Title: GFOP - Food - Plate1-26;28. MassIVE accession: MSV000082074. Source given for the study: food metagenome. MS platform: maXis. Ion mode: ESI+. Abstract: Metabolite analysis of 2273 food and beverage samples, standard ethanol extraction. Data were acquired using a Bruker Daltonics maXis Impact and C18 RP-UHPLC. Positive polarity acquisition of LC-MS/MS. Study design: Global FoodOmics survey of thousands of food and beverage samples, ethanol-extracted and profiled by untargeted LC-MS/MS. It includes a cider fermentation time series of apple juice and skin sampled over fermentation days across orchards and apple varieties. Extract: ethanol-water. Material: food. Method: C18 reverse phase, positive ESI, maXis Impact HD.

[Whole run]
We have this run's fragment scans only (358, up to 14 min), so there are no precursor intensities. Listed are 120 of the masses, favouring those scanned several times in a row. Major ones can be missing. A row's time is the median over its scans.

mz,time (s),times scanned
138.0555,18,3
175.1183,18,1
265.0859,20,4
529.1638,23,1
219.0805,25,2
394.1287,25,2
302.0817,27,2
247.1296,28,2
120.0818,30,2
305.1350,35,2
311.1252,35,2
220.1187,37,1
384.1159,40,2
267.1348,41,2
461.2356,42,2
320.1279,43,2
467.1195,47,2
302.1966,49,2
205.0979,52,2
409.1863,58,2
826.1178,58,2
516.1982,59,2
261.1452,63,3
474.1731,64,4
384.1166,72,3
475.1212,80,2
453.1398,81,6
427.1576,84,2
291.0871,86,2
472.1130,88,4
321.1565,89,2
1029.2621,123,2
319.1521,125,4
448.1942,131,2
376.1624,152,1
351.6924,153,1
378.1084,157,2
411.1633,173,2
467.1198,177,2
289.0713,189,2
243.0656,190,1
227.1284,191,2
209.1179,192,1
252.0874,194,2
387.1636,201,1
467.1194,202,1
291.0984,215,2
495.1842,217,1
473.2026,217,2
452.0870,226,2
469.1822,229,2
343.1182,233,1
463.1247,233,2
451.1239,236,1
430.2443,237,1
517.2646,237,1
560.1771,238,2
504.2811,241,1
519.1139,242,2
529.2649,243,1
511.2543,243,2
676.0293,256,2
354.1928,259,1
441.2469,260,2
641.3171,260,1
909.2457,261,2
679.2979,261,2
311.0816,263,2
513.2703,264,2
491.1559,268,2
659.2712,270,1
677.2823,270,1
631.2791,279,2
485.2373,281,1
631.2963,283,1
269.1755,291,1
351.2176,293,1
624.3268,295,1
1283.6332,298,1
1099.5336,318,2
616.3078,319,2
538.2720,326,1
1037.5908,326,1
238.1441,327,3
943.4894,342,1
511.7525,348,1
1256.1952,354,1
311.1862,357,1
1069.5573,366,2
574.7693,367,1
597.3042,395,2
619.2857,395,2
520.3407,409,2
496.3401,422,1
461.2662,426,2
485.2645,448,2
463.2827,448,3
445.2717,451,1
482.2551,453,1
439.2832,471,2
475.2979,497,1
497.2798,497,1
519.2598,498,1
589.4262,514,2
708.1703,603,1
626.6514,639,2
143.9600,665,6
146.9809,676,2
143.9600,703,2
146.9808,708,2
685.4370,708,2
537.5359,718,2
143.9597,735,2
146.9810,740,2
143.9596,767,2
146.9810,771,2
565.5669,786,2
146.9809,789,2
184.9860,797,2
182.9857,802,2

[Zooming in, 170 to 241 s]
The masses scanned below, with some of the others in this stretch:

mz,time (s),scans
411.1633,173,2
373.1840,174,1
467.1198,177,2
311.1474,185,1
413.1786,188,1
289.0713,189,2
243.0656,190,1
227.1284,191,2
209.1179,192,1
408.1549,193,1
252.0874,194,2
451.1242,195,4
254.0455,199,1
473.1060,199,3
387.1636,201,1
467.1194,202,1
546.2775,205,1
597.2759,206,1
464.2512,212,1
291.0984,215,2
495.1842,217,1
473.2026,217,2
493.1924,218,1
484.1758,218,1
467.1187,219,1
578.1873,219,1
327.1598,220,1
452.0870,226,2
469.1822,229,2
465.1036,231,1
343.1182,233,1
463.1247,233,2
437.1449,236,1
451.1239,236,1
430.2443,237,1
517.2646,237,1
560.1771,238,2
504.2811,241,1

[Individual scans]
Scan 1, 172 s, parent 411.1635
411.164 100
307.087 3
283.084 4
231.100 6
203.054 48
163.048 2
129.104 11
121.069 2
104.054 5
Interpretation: Precursor loses C6H12O6 to 231.100. Small ions: 129.104 C6H13N2O+.

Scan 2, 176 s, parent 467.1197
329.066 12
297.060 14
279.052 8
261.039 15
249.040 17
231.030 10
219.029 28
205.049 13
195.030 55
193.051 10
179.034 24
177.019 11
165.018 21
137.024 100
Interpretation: Ion C21H23O12+, likely [M+H]+ of C21H22O12; structure open. Estimated probability 0.97.
Assigned peaks:
137.024 C7H5O3+
165.018 C8H5O4+
177.019 C9H5O4+
179.034 C9H7O4+
193.051 C10H9O4+
195.030 C9H7O5+
219.029 C11H7O5+
231.030 C12H7O5+
249.040 C12H9O6+
261.039 C13H9O6+
279.052 C13H11O7+
297.060 C13H13O8+
329.066 C17H13O7+

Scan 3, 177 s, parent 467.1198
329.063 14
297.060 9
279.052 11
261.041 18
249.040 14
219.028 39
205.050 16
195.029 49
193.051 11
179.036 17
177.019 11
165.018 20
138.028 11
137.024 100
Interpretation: Ion C21H23O12+, likely [M+H]+ of C21H22O12; structure open. Estimated probability 0.97.
Assigned peaks:
137.024 C7H5O3+
165.018 C8H5O4+
177.019 C9H5O4+
193.051 C10H9O4+
195.029 C9H7O5+
205.050 C11H9O4+
249.040 C12H9O6+
261.041 C13H9O6+
279.052 C13H11O7+
297.060 C13H13O8+

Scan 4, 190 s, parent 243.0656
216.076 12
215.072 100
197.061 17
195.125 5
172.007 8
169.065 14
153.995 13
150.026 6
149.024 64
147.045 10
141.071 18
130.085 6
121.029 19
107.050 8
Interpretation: Ion C14H11O4+, likely [M+H]+ of C14H10O4; structure open. Estimated probability 0.82.
Assigned peaks:
107.050 C7H7O+
121.029 C7H5O2+
141.071 C11H9+
147.045 C9H7O2+ (C5H4O2 lost)
149.024 C8H5O3+ (C6H6O lost)
197.061 C13H9O2+ (CH2O2 lost)
215.072 C13H11O3+ (CO lost)
Candidates for C14H10O4 [M+H]+, with the chance of each:
6-hydroxy-3-(4-hydroxyphenyl)-3H-1-benzofuran-2-one, O=C1Oc2cc(O)ccc2C1c1ccc(O)cc1 0.11
not listed 0.89

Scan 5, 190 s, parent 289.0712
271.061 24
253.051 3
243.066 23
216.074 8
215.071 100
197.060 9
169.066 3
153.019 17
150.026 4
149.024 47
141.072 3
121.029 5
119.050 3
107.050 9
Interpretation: Likely Dihydrokaempferol, O=C1c2c(O)cc(O)cc2OC(c2ccc(O)cc2)C1O or a close isomer (C15H12O6, [M+H]+). Estimated probability 0.70.
Assigned peaks:
107.050 C7H7O+
121.029 C7H5O2+
149.024 C8H5O3+
153.019 C7H5O4+
197.060 C13H9O2+ (C2H4O4 lost)
215.071 C13H11O3+ (C2H2O3 lost)
243.066 C14H11O4+ (CH2O2 lost)
271.061 C15H11O5+ (H2O lost)

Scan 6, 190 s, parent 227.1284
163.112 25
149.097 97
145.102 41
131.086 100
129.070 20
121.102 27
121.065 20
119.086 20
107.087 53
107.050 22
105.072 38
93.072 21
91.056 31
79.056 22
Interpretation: [M+H]+, C12H18O4, O=C(O)CC1CCC(=O)C1CC=CCCO, 12-hydroxyjasmonic acid [level 2] A positional isomer or stereoisomer could give the same spectrum. Class: Lipids and lipid-like molecules > Fatty Acyls.
Assigned peaks:
107.050 C7H7O+
107.087 C8H11+
119.086 C9H11+
121.065 C8H9O+
121.102 C9H13+
129.070 C10H9+
131.086 C10H11+
145.102 C11H13+
149.097 C10H13O+ (C2H6O3 lost)
163.112 C11H15O+ (CH2O2 + H2O lost)

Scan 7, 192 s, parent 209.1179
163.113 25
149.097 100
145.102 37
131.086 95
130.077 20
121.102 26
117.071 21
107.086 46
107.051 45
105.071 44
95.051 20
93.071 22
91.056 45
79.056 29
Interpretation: Comes out with scan 6, and together they fit one molecule, C12H18O4, as [M+H]+ there and [M+H-H2O]+ here. That would make the ion C12H17O3+.
Assigned peaks:
79.056 C6H7+
93.071 C7H9+
107.086 C8H11+
117.071 C9H9+ (C3H8O3 lost)
121.102 C9H13+ (C3H4O3 lost)
130.077 C10H10+•
131.086 C10H11+ (C2H6O3 lost)
145.102 C11H13+ (CH2O2 + H2O lost)
149.097 C10H13O+ (C2H4O2 lost)
163.113 C11H15O+ (CH2O2 lost)

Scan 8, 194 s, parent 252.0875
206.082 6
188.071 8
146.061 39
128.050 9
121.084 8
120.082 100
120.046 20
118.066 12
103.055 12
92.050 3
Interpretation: [M+H]+ of C12H13NO5; best candidate, uncertain: n-carboxyacetyl-d-phenylalanine, O=C(O)CC(=O)NC(Cc1ccccc1)C(=O)O. Estimated probability 0.51.
Assigned peaks:
103.055 C8H7+
118.066 C8H8N+
120.082 C8H10N+
128.050 C9H6N+
146.061 C9H8NO+
188.071 C11H10NO2+ (CH2O2 + H2O lost)
206.082 C11H12NO3+ (CH2O2 lost)
Candidates for C12H13NO5 [M+H]+, with the chance of each:
n-carboxyacetyl-d-phenylalanine, O=C(O)CC(=O)NC(Cc1ccccc1)C(=O)O 0.51
not listed 0.49

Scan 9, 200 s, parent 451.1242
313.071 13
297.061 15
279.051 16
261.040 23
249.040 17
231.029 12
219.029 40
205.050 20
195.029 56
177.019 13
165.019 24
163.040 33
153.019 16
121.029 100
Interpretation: [M+H]+ of C21H22O11; best candidate, uncertain: 6C-glucosyl-2-hydroxynaringenin, O=C(CC(=O)c1c(O)cc(O)c(C2OC(CO)C(O)C(O)C2O)c1O)c1ccc(O)cc1. Estimated probability 0.56.
Assigned peaks:
121.029 C7H5O2+
153.019 C7H5O4+
163.040 C9H7O3+
165.019 C8H5O4+
177.019 C9H5O4+
195.029 C9H7O5+
205.050 C11H9O4+
219.029 C11H7O5+
231.029 C12H7O5+
249.040 C12H9O6+
261.040 C13H9O6+
279.051 C13H11O7+
297.061 C13H13O8+
313.071 C17H13O6+
Candidates for C21H22O11 [M+H]+, with the chance of each:
6C-glucosyl-2-hydroxynaringenin, O=C(CC(=O)c1c(O)cc(O)c(C2OC(CO)C(O)C(O)C2O)c1O)c1ccc(O)cc1 0.56
O=C1CC(O)(c2ccc(O)cc2)Oc2c1c(O)cc(O)c2C1OC(CO)C(O)C(O)C1O 0.05
not listed 0.39

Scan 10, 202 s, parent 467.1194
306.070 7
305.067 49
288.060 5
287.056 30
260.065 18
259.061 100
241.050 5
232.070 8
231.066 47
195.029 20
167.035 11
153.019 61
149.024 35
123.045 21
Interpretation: [M+H]+ of C21H22O12: Taxifolin 7-glucoside, O=C1c2c(O)cc(OC3OC(CO)C(O)C(O)C3O)cc2OC(c2ccc(O)c(O)c2)C1O, or an isomer much like it. Estimated probability 0.95. Likely class: Flavonoids.
Assigned peaks:
123.045 C7H7O2+
149.024 C8H5O3+
153.019 C7H5O4+
167.035 C8H7O4+
195.029 C9H7O5+
231.066 C13H11O4+
241.050 C14H9O4+
259.061 C14H11O5+
287.056 C15H11O6+
305.067 C15H13O7+
Candidates for C21H22O12 [M+H]+, with the chance of each:
Taxifolin 7-glucoside, O=C1c2c(O)cc(OC3OC(CO)C(O)C(O)C3O)cc2OC(c2ccc(O)c(O)c2)C1O 0.09
Taxifolin-3-glucoside, O=C1c2c(O)cc(O)cc2OC(c2ccc(O)c(O)c2)C1OC1OC(CO)C(O)C(O)C1O 0.05
O=C1c2c(O)cc(O)cc2OC(c2ccc(O)c(OC3OC(CO)C(O)C(O)C3O)c2)C1O 0.04
not listed 0.82

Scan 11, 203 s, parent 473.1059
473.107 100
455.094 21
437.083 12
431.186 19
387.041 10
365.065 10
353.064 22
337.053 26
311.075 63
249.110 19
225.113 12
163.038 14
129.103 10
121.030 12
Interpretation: Appears at about the same time as scan 9, and the two masses fit one molecule, C21H22O11, as [M+H]+ there and [M+Na]+ here. Without that clue: Formula candidates: C19H17N6O9+ 0.27. Small ions: 129.103 C6H13N2O+.

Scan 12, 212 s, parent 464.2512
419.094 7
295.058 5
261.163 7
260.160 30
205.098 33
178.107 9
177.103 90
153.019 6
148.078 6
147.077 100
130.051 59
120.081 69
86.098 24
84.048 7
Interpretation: Tentative composition C22H34N5O6+. Estimated probability 0.80. Likely class: Polypeptides.
Assigned peaks:
86.098 C5H12N+
120.081 C8H10N+
130.051 C5H8NO3+
147.077 C5H11N2O3+
153.019 C7H5O4+
177.103 C10H13N2O+
205.098 C11H13N2O2+

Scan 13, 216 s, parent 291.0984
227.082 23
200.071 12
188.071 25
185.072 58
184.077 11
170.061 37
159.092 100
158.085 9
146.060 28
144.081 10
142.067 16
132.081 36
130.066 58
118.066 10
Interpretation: [M+H]+ of C14H14N2O5; best candidate, uncertain: Malonyltryptophan, O=C(O)CC(=O)NC(Cc1c[nH]c2ccccc12)C(=O)O. Estimated probability 0.66.
Assigned peaks:
118.066 C8H8N+
130.066 C9H8N+
132.081 C9H10N+
142.067 C10H8N+
144.081 C10H10N+
146.060 C9H8NO+
159.092 C10H11N2+
170.061 C11H8NO+
184.077 C12H10NO+
185.072 C11H9N2O+
188.071 C11H10NO2+
200.071 C12H10NO2+ (C2H5NO3 lost)
227.082 C13H11N2O2+ (CH2O2 + H2O lost)
Candidates for C14H14N2O5 [M+H]+, with the chance of each:
Malonyltryptophan, O=C(O)CC(=O)NC(Cc1c[nH]c2ccccc12)C(=O)O 0.66
not listed 0.34

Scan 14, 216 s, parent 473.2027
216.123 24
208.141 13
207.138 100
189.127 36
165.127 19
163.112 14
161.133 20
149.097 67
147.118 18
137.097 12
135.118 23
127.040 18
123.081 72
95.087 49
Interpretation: Ion C22H33O11+, likely [M+H]+ of C22H32O11; structure open. Estimated probability 0.91.
Assigned peaks:
95.087 C7H11+
123.081 C8H11O+
127.040 C6H7O3+
135.118 C10H15+
137.097 C9H13O+
147.118 C11H15+
149.097 C10H13O+
161.133 C12H17+
163.112 C11H15O+
189.127 C13H17O+
207.138 C13H19O2+

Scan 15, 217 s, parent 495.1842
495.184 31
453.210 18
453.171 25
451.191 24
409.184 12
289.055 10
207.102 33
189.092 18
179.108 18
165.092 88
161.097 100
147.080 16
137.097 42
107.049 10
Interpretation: Comes out with scan 14, and the two masses fit one molecule, C22H32O11, as [M+H]+ there and [M+Na]+ here. So this ion is probably C22H32NaO11+.
Assigned peaks:
107.049 C7H7O+
137.097 C9H13O+
161.097 C11H13O+
165.092 C10H13O2+
179.108 C11H15O2+
189.092 C12H13O2+
207.102 C12H15O3+
289.055 C9H14NaO9+
409.184 C19H30NaO8+ (C3H2O3 lost)
495.184 precursor

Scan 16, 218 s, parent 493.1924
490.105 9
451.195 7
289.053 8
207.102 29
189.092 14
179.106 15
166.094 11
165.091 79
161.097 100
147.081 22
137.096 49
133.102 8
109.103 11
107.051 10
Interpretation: Ion C21H33O13+, likely [M+H]+ of C21H32O13; structure open. Estimated probability 0.83.
Assigned peaks:
133.102 C10H13+
137.096 C9H13O+
147.081 C10H11O+
161.097 C11H13O+
165.091 C10H13O2+
189.092 C12H13O2+
207.102 C12H15O3+

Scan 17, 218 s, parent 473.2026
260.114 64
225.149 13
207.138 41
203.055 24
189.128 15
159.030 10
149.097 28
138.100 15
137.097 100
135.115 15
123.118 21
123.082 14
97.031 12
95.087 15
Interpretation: The ion is C22H33O11+. Estimated probability 0.97.
Assigned peaks:
123.082 C8H11O+
123.118 C9H15+
137.097 C9H13O+
149.097 C10H13O+
159.030 C6H7O5+
189.128 C13H17O+
203.055 C8H11O6+
207.138 C13H19O2+
225.149 C13H21O3+

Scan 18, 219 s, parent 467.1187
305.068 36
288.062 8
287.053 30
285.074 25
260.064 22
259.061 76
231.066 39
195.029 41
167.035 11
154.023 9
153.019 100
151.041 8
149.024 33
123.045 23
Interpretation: [M+H]+ of C21H22O12: Taxifolin 7-glucoside, O=C1c2c(O)cc(OC3OC(CO)C(O)C(O)C3O)cc2OC(c2ccc(O)c(O)c2)C1O, or an isomer much like it. Estimated probability 0.92. Likely class: Flavonoids.
Assigned peaks:
123.045 C7H7O2+
149.024 C8H5O3+
151.041 C8H7O3+
153.019 C7H5O4+
167.035 C8H7O4+
195.029 C9H7O5+
231.066 C13H11O4+
259.061 C14H11O5+
305.068 C15H13O7+
Candidates for C21H22O12 [M+H]+, with the chance of each:
Taxifolin 7-glucoside, O=C1c2c(O)cc(OC3OC(CO)C(O)C(O)C3O)cc2OC(c2ccc(O)c(O)c2)C1O 0.09
Taxifolin-3-glucoside, O=C1c2c(O)cc(O)cc2OC(c2ccc(O)c(O)c2)C1OC1OC(CO)C(O)C(O)C1O 0.05
O=C1c2c(O)cc(O)cc2OC(c2ccc(O)c(OC3OC(CO)C(O)C(O)C3O)c2)C1O 0.04
not listed 0.82

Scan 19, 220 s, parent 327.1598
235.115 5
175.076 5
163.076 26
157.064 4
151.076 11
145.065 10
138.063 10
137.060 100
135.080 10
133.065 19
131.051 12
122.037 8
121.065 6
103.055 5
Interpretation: The ion is C20H23O4+. Estimated probability 1.00.
Assigned peaks:
103.055 C8H7+
121.065 C8H9O+
133.065 C9H9O+
135.080 C9H11O+
137.060 C8H9O2+
145.065 C10H9O+
151.076 C9H11O2+
163.076 C10H11O2+
175.076 C11H11O2+

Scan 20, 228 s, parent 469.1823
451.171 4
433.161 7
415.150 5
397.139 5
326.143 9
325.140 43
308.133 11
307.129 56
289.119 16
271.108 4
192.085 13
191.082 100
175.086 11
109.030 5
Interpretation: Tentative composition C21H29N2O10+. Estimated probability 0.85.
Assigned peaks:
109.030 C6H5O2+
175.086 C10H11N2O+
191.082 C10H11N2O2+
289.119 C15H17N2O4+
307.129 C15H19N2O5+
325.140 C15H21N2O6+
415.150 C21H23N2O7+ (3 H2O lost)
433.161 C21H25N2O8+ (2 H2O lost)
451.171 C21H27N2O9+ (H2O lost)

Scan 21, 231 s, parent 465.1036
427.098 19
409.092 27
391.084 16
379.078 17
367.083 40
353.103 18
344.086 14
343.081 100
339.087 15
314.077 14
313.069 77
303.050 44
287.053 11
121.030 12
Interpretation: The ion is C21H21O12+.

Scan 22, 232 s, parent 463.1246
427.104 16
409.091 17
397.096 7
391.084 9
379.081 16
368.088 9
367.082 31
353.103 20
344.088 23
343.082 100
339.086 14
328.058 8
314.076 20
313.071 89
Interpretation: The ion is C22H23O11+. Estimated probability 1.00.
Assigned peaks:
313.071 C17H13O6+
343.082 C18H15O7+
353.103 C20H17O6+
367.082 C20H15O7+
379.081 C21H15O7+
391.084 C22H15O7+
409.091 C22H17O8+ (3 H2O lost)
427.104 C22H19O9+ (2 H2O lost)

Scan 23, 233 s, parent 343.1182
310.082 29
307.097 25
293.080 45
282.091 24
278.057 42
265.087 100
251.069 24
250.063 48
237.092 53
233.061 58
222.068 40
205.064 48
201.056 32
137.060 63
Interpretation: Ion C19H19O6+, likely [M+H]+ of C19H18O6; structure open. Estimated probability 0.97.
Assigned peaks:
137.060 C8H9O2+
201.056 C12H9O3+
222.068 C15H10O2+•
233.061 C16H9O2+
237.092 C16H13O2+
250.063 C16H10O3+•
265.087 C17H13O3+ (C2H6O3 lost)
278.057 C17H10O4+•
282.091 C17H14O4+•
307.097 C19H15O4+ (2 H2O lost)
Candidates for C19H18O6 [M+H]+, with the chance of each:
Decarboxylated 8,5'-diferulic acid, COc1cc(C=Cc2cc(C=CC(=O)O)cc(OC)c2O)ccc1O 0.14
COc1cc(C=Cc2cc(O)c(OC)cc2C=CC(=O)O)ccc1O 0.08
not listed 0.78

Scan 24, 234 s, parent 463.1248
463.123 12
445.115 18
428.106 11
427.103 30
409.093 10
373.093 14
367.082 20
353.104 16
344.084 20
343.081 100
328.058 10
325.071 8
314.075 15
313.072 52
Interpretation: The ion is C22H23O11+. Estimated probability 1.00. Likely class: Flavonoids.
Assigned peaks:
313.072 C17H13O6+
325.071 C18H13O6+
343.081 C18H15O7+
353.104 C20H17O6+
367.082 C20H15O7+
373.093 C19H17O8+ (C3H6O3 lost)
409.093 C22H17O8+ (3 H2O lost)
427.103 C22H19O9+ (2 H2O lost)
445.115 C22H21O10+ (H2O lost)
463.123 precursor

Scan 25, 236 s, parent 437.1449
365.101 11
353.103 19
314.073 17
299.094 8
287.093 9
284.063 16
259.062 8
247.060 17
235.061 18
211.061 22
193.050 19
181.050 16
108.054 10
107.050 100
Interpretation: Likely Nothofagin, O=C(CCc1ccc(O)cc1)c1c(O)cc(O)c(C2OC(CO)C(O)C(O)C2O)c1O or a close isomer (C21H24O10, [M+H]+). Estimated probability 0.71. Likely class: Linear 1,3-diarylpropanoids.
Assigned peaks:
107.050 C7H7O+
181.050 C9H9O4+
193.050 C10H9O4+
211.061 C10H11O5+
235.061 C12H11O5+
259.062 C14H11O5+
287.093 C16H15O5+
299.094 C17H15O5+
353.103 C20H17O6+
Candidates for C21H24O10 [M+H]+, with the chance of each:
Nothofagin, O=C(CCc1ccc(O)cc1)c1c(O)cc(O)c(C2OC(CO)C(O)C(O)C2O)c1O 0.45
Phloridzin, O=C(CCc1ccc(O)cc1)c1c(O)cc(O)cc1OC1OC(CO)C(O)C(O)C1O 0.03
not listed 0.52

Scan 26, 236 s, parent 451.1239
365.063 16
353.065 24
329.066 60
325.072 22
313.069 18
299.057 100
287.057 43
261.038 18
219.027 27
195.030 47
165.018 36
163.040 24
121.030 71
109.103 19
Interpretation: Ion C21H23O11+, likely [M+H]+ of C21H22O11; structure open. Estimated probability 0.80.
Assigned peaks:
109.103 C8H13+
121.030 C7H5O2+
163.040 C9H7O3+
165.018 C8H5O4+
195.030 C9H7O5+
287.057 C15H11O6+
299.057 C16H11O6+
325.072 C18H13O6+
329.066 C17H13O7+
353.065 C19H13O7+

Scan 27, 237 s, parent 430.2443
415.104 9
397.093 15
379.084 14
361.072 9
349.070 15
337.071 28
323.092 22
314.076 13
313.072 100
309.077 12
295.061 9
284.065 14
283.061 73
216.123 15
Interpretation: The ion is C21H36NO8+. This scan alone may not settle the call. Much of the strong signal is not assigned to this ion.

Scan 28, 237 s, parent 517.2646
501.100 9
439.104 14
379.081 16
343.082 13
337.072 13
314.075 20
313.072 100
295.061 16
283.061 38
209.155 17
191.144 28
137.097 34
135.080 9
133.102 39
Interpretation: Tentative composition C25H41O11+. Much of the strong signal is not assigned to this ion.

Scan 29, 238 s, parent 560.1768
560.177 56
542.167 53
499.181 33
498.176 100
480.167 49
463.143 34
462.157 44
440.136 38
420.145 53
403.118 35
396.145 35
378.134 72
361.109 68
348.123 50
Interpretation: Tentative composition C27H30NO12+. Estimated probability 0.82.
Assigned peaks:
348.123 C21H18NO4+
361.109 C22H17O5+
378.134 C22H20NO5+
396.145 C22H22NO6+
403.118 C24H19O6+
420.145 C24H22NO6+
440.136 C23H22NO8+
462.157 C26H24NO7+
463.143 C26H23O8+
480.167 C26H26NO8+ (CH4O4 lost)
498.176 C26H28NO9+ (CH2O3 lost)
542.167 C27H28NO11+ (H2O lost)
560.177 precursor

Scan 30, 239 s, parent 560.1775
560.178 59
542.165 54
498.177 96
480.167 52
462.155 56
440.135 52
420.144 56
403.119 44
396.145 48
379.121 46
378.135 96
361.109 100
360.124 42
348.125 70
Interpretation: Tentative composition C27H30NO12+. Estimated probability 0.82.
Assigned peaks:
348.125 C21H18NO4+
360.124 C22H18NO4+
361.109 C22H17O5+
378.135 C22H20NO5+
379.121 C25H17NO3+•
396.145 C22H22NO6+
403.119 C24H19O6+
440.135 C23H22NO8+
462.155 C26H24NO7+
480.167 C26H26NO8+ (CH4O4 lost)
498.177 C26H28NO9+ (CH2O3 lost)
542.165 C27H28NO11+ (H2O lost)
560.178 precursor

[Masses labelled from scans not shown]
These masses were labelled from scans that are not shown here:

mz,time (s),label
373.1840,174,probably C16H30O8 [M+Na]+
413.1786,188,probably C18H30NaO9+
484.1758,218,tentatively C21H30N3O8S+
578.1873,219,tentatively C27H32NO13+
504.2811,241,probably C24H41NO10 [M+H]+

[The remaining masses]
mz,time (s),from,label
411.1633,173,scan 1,not assigned
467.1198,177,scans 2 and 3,probably C21H22O12 [M+H]+
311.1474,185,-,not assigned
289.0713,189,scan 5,"likely Dihydrokaempferol or an isomer, C15H12O6 [M+H]+"
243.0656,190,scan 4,probably C14H10O4 [M+H]+
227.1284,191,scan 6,"putatively 12-hydroxyjasmonic acid, C12H18O4 [M+H]+"
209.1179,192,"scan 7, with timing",probably [M+H-H2O]+ of the molecule that gives 227.1284 (putatively 12-hydroxyjasmonic acid)
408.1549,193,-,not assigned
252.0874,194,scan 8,"tentatively n-carboxyacetyl-d-phenylalanine, C12H13NO5 [M+H]+"
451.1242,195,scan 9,"tentatively 6C-glucosyl-2-hydroxynaringenin, C21H22O11 [M+H]+"
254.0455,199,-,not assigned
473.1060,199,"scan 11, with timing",probably [M+Na]+ of the molecule that gives 451.1242 (tentatively 6C-glucosyl-2-hydroxynaringenin)
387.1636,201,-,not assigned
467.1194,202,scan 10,"Taxifolin 7-glucoside or an isomer, C21H22O12 [M+H]+"
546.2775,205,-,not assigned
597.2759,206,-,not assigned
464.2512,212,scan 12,tentatively C22H34N5O6+
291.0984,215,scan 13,"tentatively Malonyltryptophan, C14H14N2O5 [M+H]+"
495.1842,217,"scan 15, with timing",probably [M+Na]+ of the molecule that gives 473.2026 (C22H32O11)
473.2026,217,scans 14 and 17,probably C22H32O11 [M+H]+
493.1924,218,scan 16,probably C21H32O13 [M+H]+
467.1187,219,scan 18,"Taxifolin 7-glucoside or an isomer, C21H22O12 [M+H]+"
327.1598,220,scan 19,C20H23O4+
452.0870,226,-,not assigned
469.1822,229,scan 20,tentatively C21H29N2O10+
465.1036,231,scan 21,probably C21H21O12+
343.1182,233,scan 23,probably C19H18O6 [M+H]+
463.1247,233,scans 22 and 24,C22H23O11+
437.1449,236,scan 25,"likely Nothofagin or an isomer, C21H24O10 [M+H]+"
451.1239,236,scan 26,probably C21H22O11 [M+H]+
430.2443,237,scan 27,probably C21H36NO8+ (the spectrum may be mixed)
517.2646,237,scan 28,tentatively C25H41O11+ (the spectrum may be mixed)
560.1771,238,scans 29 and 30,tentatively C27H30NO12+

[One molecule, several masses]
- At 191 s, 2 masses probably come from one molecule, putatively 12-hydroxyjasmonic acid (C12H18O4): 227.1284 [M+H]+ and 209.1179 [M+H-H2O]+.
- At 195 s, 2 masses probably come from one molecule, tentatively 6C-glucosyl-2-hydroxynaringenin (C21H22O11): 451.1242 [M+H]+ and 473.1060 [M+Na]+.
- At 217 s, 2 masses probably come from one molecule, C22H32O11: 473.2026 [M+H]+ and 495.1842 [M+Na]+.